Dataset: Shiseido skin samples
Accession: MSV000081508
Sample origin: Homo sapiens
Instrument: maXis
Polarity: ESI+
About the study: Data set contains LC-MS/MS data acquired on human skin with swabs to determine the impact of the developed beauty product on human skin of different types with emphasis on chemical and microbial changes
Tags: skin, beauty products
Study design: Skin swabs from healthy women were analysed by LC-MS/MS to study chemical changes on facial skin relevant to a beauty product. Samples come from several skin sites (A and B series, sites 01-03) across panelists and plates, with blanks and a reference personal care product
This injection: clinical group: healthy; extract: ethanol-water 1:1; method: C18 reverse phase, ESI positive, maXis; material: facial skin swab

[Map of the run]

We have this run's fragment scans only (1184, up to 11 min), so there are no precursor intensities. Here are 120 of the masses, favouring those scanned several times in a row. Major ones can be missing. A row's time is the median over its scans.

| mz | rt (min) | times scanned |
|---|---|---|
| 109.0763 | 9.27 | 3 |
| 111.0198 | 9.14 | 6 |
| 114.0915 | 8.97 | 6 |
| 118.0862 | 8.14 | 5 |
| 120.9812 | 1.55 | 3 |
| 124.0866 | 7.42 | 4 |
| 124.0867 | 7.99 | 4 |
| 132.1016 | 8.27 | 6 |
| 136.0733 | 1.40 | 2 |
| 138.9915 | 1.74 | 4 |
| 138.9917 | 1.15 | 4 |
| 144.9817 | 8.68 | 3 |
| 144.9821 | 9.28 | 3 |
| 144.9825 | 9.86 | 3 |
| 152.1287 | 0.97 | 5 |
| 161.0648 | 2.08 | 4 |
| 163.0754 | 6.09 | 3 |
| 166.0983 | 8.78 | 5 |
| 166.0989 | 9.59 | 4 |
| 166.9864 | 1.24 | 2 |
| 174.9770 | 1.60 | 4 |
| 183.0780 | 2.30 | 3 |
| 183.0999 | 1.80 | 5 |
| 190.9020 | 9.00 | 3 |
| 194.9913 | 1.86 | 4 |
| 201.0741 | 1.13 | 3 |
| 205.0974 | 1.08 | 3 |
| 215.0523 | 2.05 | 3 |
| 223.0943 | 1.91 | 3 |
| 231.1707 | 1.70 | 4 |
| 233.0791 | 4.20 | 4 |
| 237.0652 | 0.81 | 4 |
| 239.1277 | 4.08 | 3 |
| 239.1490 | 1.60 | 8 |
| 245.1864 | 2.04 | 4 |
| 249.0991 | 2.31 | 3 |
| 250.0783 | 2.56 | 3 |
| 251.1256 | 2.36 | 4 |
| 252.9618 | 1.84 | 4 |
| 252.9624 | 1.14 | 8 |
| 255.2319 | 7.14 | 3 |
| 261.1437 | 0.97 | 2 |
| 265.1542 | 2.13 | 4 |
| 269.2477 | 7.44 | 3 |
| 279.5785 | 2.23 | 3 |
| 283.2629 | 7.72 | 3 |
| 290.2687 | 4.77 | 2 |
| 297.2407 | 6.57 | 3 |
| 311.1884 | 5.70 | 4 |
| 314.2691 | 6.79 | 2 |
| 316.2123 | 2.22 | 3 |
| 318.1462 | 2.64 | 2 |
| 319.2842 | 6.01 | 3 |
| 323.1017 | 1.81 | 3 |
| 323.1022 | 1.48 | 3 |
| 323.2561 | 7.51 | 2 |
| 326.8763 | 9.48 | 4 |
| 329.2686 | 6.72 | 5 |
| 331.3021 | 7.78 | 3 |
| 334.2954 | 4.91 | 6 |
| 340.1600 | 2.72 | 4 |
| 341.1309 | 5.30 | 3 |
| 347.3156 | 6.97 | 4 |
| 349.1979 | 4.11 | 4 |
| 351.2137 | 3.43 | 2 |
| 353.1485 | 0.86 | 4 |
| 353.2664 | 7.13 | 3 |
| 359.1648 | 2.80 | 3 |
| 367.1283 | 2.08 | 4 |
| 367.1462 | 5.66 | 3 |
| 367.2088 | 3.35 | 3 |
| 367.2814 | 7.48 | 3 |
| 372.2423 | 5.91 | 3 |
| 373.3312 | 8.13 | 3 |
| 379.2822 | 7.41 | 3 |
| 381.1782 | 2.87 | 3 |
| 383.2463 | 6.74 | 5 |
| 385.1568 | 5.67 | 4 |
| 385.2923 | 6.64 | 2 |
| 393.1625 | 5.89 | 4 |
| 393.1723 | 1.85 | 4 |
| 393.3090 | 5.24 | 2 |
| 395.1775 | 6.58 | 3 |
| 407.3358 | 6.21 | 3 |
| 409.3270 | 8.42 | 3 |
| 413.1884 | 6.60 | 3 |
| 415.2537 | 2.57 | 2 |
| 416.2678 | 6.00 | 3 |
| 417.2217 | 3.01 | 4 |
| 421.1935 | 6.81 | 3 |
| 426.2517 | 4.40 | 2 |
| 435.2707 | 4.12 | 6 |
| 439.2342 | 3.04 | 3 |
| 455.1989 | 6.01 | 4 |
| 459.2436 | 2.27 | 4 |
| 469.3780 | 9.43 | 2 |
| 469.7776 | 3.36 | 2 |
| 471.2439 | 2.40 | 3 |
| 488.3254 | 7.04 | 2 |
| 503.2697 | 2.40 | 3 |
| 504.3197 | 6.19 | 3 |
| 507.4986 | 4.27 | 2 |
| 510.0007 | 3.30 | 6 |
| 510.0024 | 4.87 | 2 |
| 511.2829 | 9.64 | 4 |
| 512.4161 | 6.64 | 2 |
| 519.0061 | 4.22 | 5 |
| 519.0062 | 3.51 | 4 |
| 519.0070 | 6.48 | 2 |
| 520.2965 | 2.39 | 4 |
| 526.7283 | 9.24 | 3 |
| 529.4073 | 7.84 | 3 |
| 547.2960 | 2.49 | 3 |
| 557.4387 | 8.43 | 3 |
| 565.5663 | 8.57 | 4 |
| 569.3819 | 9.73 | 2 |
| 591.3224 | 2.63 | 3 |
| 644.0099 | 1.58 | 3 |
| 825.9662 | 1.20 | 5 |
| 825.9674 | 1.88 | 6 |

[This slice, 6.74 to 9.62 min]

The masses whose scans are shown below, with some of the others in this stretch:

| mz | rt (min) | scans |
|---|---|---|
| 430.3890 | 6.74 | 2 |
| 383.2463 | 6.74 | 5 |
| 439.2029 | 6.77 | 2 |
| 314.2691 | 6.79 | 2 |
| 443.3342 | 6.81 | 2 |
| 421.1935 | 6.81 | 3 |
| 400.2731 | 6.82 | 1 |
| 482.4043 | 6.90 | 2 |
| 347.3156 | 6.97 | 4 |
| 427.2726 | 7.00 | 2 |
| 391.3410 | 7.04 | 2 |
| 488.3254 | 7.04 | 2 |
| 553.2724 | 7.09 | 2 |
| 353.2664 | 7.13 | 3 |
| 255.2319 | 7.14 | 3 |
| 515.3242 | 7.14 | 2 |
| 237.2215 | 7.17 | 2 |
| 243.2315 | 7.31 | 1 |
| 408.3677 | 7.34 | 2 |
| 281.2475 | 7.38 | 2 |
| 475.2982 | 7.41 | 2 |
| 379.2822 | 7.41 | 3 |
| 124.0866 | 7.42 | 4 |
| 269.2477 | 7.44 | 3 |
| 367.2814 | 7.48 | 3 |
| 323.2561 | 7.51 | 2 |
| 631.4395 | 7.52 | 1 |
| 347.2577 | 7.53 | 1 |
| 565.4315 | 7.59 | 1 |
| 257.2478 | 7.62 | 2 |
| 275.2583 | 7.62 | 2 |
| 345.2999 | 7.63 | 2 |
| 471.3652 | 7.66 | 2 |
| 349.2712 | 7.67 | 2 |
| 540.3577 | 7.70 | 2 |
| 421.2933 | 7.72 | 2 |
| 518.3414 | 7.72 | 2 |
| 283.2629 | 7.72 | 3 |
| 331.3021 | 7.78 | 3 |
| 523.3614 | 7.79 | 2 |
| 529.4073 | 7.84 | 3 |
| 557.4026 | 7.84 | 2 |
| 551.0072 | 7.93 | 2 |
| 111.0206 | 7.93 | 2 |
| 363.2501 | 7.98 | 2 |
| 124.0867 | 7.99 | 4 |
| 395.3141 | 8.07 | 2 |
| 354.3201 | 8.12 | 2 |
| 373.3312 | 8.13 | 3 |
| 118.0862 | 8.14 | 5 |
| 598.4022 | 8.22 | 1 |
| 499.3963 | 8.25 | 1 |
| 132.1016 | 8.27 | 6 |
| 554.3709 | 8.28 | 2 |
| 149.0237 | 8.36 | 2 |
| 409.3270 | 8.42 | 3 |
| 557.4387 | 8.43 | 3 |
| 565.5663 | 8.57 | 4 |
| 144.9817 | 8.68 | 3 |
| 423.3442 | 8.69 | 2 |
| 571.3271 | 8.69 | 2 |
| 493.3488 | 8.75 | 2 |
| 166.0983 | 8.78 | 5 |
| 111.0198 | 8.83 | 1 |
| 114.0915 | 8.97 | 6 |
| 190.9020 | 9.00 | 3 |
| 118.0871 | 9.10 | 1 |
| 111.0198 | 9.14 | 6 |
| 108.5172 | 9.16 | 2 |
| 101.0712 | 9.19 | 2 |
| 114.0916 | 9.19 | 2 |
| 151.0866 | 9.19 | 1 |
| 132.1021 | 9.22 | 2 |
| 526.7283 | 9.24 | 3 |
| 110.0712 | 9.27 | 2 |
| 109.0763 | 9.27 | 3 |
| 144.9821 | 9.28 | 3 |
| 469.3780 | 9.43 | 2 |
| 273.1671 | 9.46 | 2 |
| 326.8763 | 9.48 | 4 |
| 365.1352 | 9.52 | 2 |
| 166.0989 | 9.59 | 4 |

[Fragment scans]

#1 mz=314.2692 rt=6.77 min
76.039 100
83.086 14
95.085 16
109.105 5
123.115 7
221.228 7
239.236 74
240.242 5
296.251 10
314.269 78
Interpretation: C18H35NO3, [M+H]+: N-palmitoylglycine or an isomer (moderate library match). CCCCCCCCCCCCCCCC(=O)NCC(=O)O Branching and double-bond position are not determined by this spectrum.
Peaks:
- 76.039 = C2H6NO2+
- 83.086 = C6H11+
- 95.085 = C7H11+
- 123.115 = C9H15+
- 221.228 = C16H29+ (loss of C2H7NO3)
- 239.236 = C16H31O+ (loss of C2H5NO2)
- 314.269 = C18H36NO3+ (precursor)

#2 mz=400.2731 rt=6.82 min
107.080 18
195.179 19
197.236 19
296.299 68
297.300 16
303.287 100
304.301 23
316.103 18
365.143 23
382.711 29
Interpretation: Best ion formula, uncertain: C18H42NO6S+. This ion alone may not settle the call.

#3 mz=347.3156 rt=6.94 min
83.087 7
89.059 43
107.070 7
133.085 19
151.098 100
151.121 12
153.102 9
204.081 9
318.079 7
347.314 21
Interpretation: Composition C20H43O4+; not identified further. Class: Organooxygen compounds. Possibly formed in the source.
Peaks:
- 83.087 = C6H11+
- 107.070 = C4H11O3+
- 151.098 = C6H15O4+
- 347.314 = C20H43O4+ (precursor)

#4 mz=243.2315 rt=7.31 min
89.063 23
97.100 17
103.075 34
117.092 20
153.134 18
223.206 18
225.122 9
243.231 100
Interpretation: Likely formula C15H30O2 ([M+H]+, ion C15H31O2+).
Candidates for C15H30O2 [M+H]+, with the chance of each:
- 0.44 Methyl tetradecanoate, CCCCCCCCCCCCCC(=O)OC
- 0.27 Ethyl tridecanoate, CCCCCCCCCCCCC(=O)OCC
- 0.29 none of these
Peaks:
- 97.100 = C7H13+
- 103.075 = C5H11O2+
- 117.092 = C6H13O2+
- 243.231 = C15H31O2+ (precursor)

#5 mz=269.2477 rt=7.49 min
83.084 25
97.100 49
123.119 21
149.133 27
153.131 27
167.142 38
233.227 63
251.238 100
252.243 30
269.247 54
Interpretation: Composition C17H33O2+; not identified further.
Peaks:
- 83.084 = C6H11+
- 97.100 = C7H13+
- 123.119 = C9H15+
- 167.142 = C11H19O+
- 233.227 = C17H29+ (loss of 2 H2O)
- 251.238 = C17H31O+ (loss of H2O)
- 269.247 = C17H33O2+ (precursor)

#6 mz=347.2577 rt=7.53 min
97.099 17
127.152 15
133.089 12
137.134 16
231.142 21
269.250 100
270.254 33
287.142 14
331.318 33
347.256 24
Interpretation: Low-mass fragments fit 137.134 C10H17+, 97.099 C7H13+. No formula scored well. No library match.

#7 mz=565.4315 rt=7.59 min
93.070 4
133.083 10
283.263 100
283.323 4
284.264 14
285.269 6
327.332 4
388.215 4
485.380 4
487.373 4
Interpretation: Likely formula C30H60O9 ([M+H]+, ion C30H61O9+).
Candidates for C30H60O9 [M+H]+, with the chance of each:
- 0.54 CCCCCCCCCCCCCCCC(=O)OCCOCCOCCOCCOCCOCCOCCO
- 0.03 CCCCCCCCC(CCCCCC)C(=O)OCCOCCOCCOCCOCCOCCOCCO (in silico)
- 0.43 none of these
Peaks:
- 283.263 = C18H35O2+
- 485.380 = C28H53O6+

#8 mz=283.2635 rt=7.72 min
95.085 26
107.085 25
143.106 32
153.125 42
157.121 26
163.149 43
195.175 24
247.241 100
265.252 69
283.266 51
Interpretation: Composition C18H35O2+; not identified further.
Peaks:
- 95.085 = C7H11+
- 107.085 = C8H11+
- 143.106 = C8H15O2+
- 157.121 = C9H17O2+
- 195.175 = C13H23O+ (loss of C5H12O)
- 247.241 = C18H31+ (loss of 2 H2O)
- 265.252 = C18H33O+ (loss of H2O)
- 283.266 = C18H35O2+ (precursor)

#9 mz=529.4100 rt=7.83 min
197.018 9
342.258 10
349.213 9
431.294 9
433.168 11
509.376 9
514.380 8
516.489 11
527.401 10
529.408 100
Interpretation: Best ion formula, uncertain: C28H58NaO7+. This ion alone may not settle the call.

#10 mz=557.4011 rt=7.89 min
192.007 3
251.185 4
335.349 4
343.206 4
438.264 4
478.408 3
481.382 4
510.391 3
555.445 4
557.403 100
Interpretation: Composition C29H58NaO8+; not identified further. This ion alone may not settle the call.

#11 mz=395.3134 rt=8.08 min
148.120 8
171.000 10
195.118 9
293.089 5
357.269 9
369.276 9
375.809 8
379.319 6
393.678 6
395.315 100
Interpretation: Best ion formula, uncertain: C24H43O4+. A better scan would help confirm this.

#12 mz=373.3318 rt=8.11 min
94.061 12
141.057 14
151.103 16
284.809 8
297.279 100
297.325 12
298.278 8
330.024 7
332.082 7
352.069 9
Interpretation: Best ion formula, uncertain: C22H45O4+. A better scan would help confirm this.
Peaks:
- 297.279 = C19H37O2+ (loss of C3H8O2)

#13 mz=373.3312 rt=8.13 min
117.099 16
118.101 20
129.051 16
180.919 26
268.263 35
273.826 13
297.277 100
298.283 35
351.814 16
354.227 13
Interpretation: Best ion formula, uncertain: C22H45O4+. A better scan would help confirm this.

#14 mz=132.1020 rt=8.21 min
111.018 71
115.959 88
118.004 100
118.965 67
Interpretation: Composition C6H14NO2+; not identified further. Some main peaks are unassigned, so the spectrum may be mixed.

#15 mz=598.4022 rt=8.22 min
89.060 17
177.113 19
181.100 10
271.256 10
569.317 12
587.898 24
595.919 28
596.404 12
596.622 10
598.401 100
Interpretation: Low-mass fragments fit 89.060 C4H9O2+. Commonly read as 89.060 (polyethylene glycol unit), though other structures fit. No formula scored well. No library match.

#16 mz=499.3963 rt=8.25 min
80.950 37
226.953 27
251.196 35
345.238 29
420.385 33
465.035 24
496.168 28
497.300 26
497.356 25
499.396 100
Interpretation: Best ion formula, uncertain: C27H56NaO6+. This ion alone may not settle the call. Some main peaks are unassigned, so the spectrum may be mixed.

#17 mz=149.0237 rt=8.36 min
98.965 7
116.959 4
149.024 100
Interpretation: Best ion formula, uncertain: C8H5O3+. A better scan would help confirm this.

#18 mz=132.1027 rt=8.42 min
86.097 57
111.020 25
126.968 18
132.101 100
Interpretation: Likely formula C6H13NO2 ([M+H]+, ion C6H14NO2+).
Peaks:
- 86.097 = C5H12N+ (loss of CH2O2)
- 132.101 = C6H14NO2+ (precursor)

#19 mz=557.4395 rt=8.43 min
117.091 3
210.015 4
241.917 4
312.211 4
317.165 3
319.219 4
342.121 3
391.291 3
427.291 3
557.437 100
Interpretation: Best ion formula, uncertain: C30H62NaO7+. This ion alone may not settle the call.

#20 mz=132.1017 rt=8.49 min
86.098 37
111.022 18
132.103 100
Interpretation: Likely Leucine, CC(C)CC(N)C(=O)O or a close isomer (C6H13NO2, [M+H]+). Class: Carboxylic acids and derivatives.
Peaks:
- 86.098 = C5H12N+ (loss of CH2O2)
- 132.103 = C6H14NO2+ (precursor)

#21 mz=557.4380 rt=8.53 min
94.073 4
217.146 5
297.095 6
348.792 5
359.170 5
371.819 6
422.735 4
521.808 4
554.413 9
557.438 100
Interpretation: Composition C30H62NaO7+; not identified further. This ion alone may not settle the call.

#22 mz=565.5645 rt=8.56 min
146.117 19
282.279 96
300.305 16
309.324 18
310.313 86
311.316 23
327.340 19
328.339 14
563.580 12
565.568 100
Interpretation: Likely N-[2-(hexadecanoylamino)ethyl]octadecanamide, CCCCCCCCCCCCCCCCCC(=O)NCCNC(=O)CCCCCCCCCCCCCCC or a close isomer (C36H72N2O2, [M+H]+). Class: Fatty Acyls.
Peaks:
- 146.117 = C7H16NO2+
- 282.279 = C18H36NO+
- 309.324 = C20H41N2+
- 310.313 = C20H40NO+
- 327.340 = C20H43N2O+
- 565.568 = C36H73N2O2+ (precursor)

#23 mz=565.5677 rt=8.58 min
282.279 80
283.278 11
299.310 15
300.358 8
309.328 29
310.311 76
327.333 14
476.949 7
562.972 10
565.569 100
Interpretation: Likely N-[2-(hexadecanoylamino)ethyl]octadecanamide, CCCCCCCCCCCCCCCCCC(=O)NCCNC(=O)CCCCCCCCCCCCCCC or a close isomer (C36H72N2O2, [M+H]+). Class: Fatty Acyls. A better scan would help confirm this.
Peaks:
- 282.279 = C18H36NO+
- 309.328 = C20H41N2+
- 310.311 = C20H40NO+
- 327.333 = C20H43N2O+
- 565.569 = C36H73N2O2+ (precursor)

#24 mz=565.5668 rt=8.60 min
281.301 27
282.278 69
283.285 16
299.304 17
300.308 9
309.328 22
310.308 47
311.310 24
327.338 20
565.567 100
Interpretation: Likely N-[2-(hexadecanoylamino)ethyl]octadecanamide, CCCCCCCCCCCCCCCCCC(=O)NCCNC(=O)CCCCCCCCCCCCCCC or a close isomer (C36H72N2O2, [M+H]+). A better scan would help confirm this.
Peaks:
- 282.278 = C18H36NO+
- 299.304 = C18H39N2O+
- 309.328 = C20H41N2+
- 310.308 = C20H40NO+
- 327.338 = C20H43N2O+
- 565.567 = C36H73N2O2+ (precursor)

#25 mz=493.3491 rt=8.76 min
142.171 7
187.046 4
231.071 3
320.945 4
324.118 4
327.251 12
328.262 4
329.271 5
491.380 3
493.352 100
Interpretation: Best ion formula, uncertain: C27H50NaO6+.
Peaks:
- 329.271 = C19H37O4+
- 493.352 = C27H50NaO6+ (precursor)

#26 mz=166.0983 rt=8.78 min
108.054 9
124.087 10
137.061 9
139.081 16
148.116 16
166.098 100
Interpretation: Best ion formula, uncertain: C8H12N3O+. A better scan would help confirm this.

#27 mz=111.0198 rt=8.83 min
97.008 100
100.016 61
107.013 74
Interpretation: Best ion formula, uncertain: C2H8O3P+. A better scan would help confirm this.

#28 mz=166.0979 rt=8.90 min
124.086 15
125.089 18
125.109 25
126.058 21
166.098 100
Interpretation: Best ion formula, uncertain: C8H12N3O+. A better scan would help confirm this.

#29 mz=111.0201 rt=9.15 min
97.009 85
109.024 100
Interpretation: Best ion formula, uncertain: C2H8O3P+. A better scan would help confirm this.

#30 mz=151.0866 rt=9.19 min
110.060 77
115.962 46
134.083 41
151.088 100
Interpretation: Composition C8H11N2O+; not identified further.
Peaks:
- 110.060 = C6H8NO+ (loss of C2H3N)
- 151.088 = C8H11N2O+ (precursor)

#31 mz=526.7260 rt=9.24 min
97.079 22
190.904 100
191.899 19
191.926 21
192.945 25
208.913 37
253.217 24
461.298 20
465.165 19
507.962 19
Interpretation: Likely inorganic or metal-containing ion. A better scan would help confirm this.

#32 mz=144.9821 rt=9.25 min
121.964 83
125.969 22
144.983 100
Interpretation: Best ion formula, uncertain: C5H2N2NaS+. A better scan would help confirm this.

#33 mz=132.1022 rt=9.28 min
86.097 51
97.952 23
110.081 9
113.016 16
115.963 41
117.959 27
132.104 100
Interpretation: Likely formula C6H13NO2 ([M+H]+, ion C6H14NO2+).

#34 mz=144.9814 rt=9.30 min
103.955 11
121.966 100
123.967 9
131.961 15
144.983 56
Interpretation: Likely inorganic or metal-containing ion.

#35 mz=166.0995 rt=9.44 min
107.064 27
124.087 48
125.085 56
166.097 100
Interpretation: Likely formula C8H11N3O ([M+H]+, ion C8H12N3O+). A better scan would help confirm this.
Peaks:
- 124.087 = C6H10N3+ (loss of C2H2O)
- 166.097 = C8H12N3O+ (precursor)

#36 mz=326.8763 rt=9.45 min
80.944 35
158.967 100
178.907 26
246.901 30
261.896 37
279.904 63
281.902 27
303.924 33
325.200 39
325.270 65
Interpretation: Likely inorganic or metal-containing ion. A better scan would help confirm this.

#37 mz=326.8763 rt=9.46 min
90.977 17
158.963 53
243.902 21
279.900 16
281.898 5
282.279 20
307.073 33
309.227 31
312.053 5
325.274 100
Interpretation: Likely inorganic or metal-containing ion. A better scan would help confirm this.

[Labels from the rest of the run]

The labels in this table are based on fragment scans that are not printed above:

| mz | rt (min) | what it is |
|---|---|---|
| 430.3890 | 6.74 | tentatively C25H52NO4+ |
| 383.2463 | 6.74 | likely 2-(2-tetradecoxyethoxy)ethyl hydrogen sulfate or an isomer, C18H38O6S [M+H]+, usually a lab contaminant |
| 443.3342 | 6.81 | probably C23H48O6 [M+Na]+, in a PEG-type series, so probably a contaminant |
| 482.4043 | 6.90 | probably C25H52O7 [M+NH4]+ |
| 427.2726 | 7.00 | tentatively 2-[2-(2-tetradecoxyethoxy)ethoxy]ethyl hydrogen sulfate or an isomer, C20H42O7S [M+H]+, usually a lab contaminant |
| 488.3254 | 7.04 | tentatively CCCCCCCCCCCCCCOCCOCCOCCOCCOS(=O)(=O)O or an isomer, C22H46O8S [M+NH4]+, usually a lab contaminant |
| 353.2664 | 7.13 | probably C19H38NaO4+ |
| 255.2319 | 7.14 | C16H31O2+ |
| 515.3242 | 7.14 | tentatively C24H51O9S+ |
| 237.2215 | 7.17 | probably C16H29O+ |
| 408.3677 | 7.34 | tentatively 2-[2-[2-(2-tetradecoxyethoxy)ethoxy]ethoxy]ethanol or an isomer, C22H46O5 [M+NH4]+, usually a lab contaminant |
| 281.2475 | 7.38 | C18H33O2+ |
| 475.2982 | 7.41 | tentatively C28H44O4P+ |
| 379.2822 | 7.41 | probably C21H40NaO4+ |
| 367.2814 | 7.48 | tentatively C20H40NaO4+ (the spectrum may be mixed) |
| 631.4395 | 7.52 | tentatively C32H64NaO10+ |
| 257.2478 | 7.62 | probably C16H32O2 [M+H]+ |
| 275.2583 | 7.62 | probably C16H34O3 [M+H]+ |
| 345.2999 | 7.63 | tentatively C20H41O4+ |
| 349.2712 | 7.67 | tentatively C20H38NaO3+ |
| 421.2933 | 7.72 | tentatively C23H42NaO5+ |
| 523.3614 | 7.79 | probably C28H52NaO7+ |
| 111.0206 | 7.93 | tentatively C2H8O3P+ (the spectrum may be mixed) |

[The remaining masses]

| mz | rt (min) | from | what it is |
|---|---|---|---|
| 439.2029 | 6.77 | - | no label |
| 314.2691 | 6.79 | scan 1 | tentatively N-palmitoylglycine or an isomer, C18H35NO3 [M+H]+ |
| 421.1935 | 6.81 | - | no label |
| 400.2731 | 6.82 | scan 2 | tentatively C18H42NO6S+ |
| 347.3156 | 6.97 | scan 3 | C20H43O4+ |
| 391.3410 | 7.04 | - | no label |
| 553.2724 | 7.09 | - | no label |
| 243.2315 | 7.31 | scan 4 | probably C15H30O2 [M+H]+ |
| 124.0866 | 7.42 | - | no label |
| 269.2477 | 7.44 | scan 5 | C17H33O2+ |
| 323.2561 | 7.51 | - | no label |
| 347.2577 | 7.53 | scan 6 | no label |
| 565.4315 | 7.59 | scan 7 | probably C30H60O9 [M+H]+ |
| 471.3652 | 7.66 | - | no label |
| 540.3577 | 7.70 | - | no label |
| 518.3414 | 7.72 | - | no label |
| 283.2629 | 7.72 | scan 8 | C18H35O2+ |
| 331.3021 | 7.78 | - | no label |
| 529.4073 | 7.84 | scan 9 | tentatively C28H58NaO7+ |
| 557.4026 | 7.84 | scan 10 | probably C29H58NaO8+ |
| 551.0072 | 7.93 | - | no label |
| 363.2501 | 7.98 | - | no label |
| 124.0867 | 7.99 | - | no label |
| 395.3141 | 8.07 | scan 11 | tentatively C24H43O4+ |
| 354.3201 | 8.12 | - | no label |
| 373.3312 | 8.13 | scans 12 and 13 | tentatively C22H45O4+ |
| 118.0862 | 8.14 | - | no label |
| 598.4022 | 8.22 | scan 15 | no label |
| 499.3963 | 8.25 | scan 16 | tentatively C27H56NaO6+ (the spectrum may be mixed) |
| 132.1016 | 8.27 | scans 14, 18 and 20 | likely Leucine or an isomer, C6H13NO2 [M+H]+ |
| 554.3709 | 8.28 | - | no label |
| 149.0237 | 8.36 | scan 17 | tentatively C8H5O3+ |
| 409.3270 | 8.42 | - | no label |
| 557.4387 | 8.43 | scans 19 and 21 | tentatively C30H62NaO7+ |
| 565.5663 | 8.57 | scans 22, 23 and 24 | likely N-[2-(hexadecanoylamino)ethyl]octadecanamide or an isomer, C36H72N2O2 [M+H]+, usually a lab contaminant |
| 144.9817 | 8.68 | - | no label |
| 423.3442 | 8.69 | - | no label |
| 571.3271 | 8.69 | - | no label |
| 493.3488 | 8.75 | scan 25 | tentatively C27H50NaO6+ |
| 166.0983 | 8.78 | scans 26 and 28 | tentatively C8H12N3O+ |
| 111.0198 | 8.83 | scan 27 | tentatively C2H8O3P+ |
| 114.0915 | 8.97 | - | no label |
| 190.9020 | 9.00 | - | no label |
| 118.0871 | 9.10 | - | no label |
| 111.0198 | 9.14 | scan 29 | tentatively C2H8O3P+ |
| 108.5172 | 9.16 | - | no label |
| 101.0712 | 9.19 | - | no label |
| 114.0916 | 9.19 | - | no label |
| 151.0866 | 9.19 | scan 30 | C8H11N2O+ |
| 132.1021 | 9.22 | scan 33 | probably C6H13NO2 [M+H]+ |
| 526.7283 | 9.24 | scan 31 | probably an inorganic or metal-containing ion |
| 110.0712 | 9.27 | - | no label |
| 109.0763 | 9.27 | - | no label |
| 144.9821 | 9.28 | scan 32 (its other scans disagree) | tentatively C5H2N2NaS+ |
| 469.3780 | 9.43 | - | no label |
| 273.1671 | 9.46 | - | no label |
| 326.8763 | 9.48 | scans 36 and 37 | probably an inorganic or metal-containing ion |
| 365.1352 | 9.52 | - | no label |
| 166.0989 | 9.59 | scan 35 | probably C8H11N3O [M+H]+ |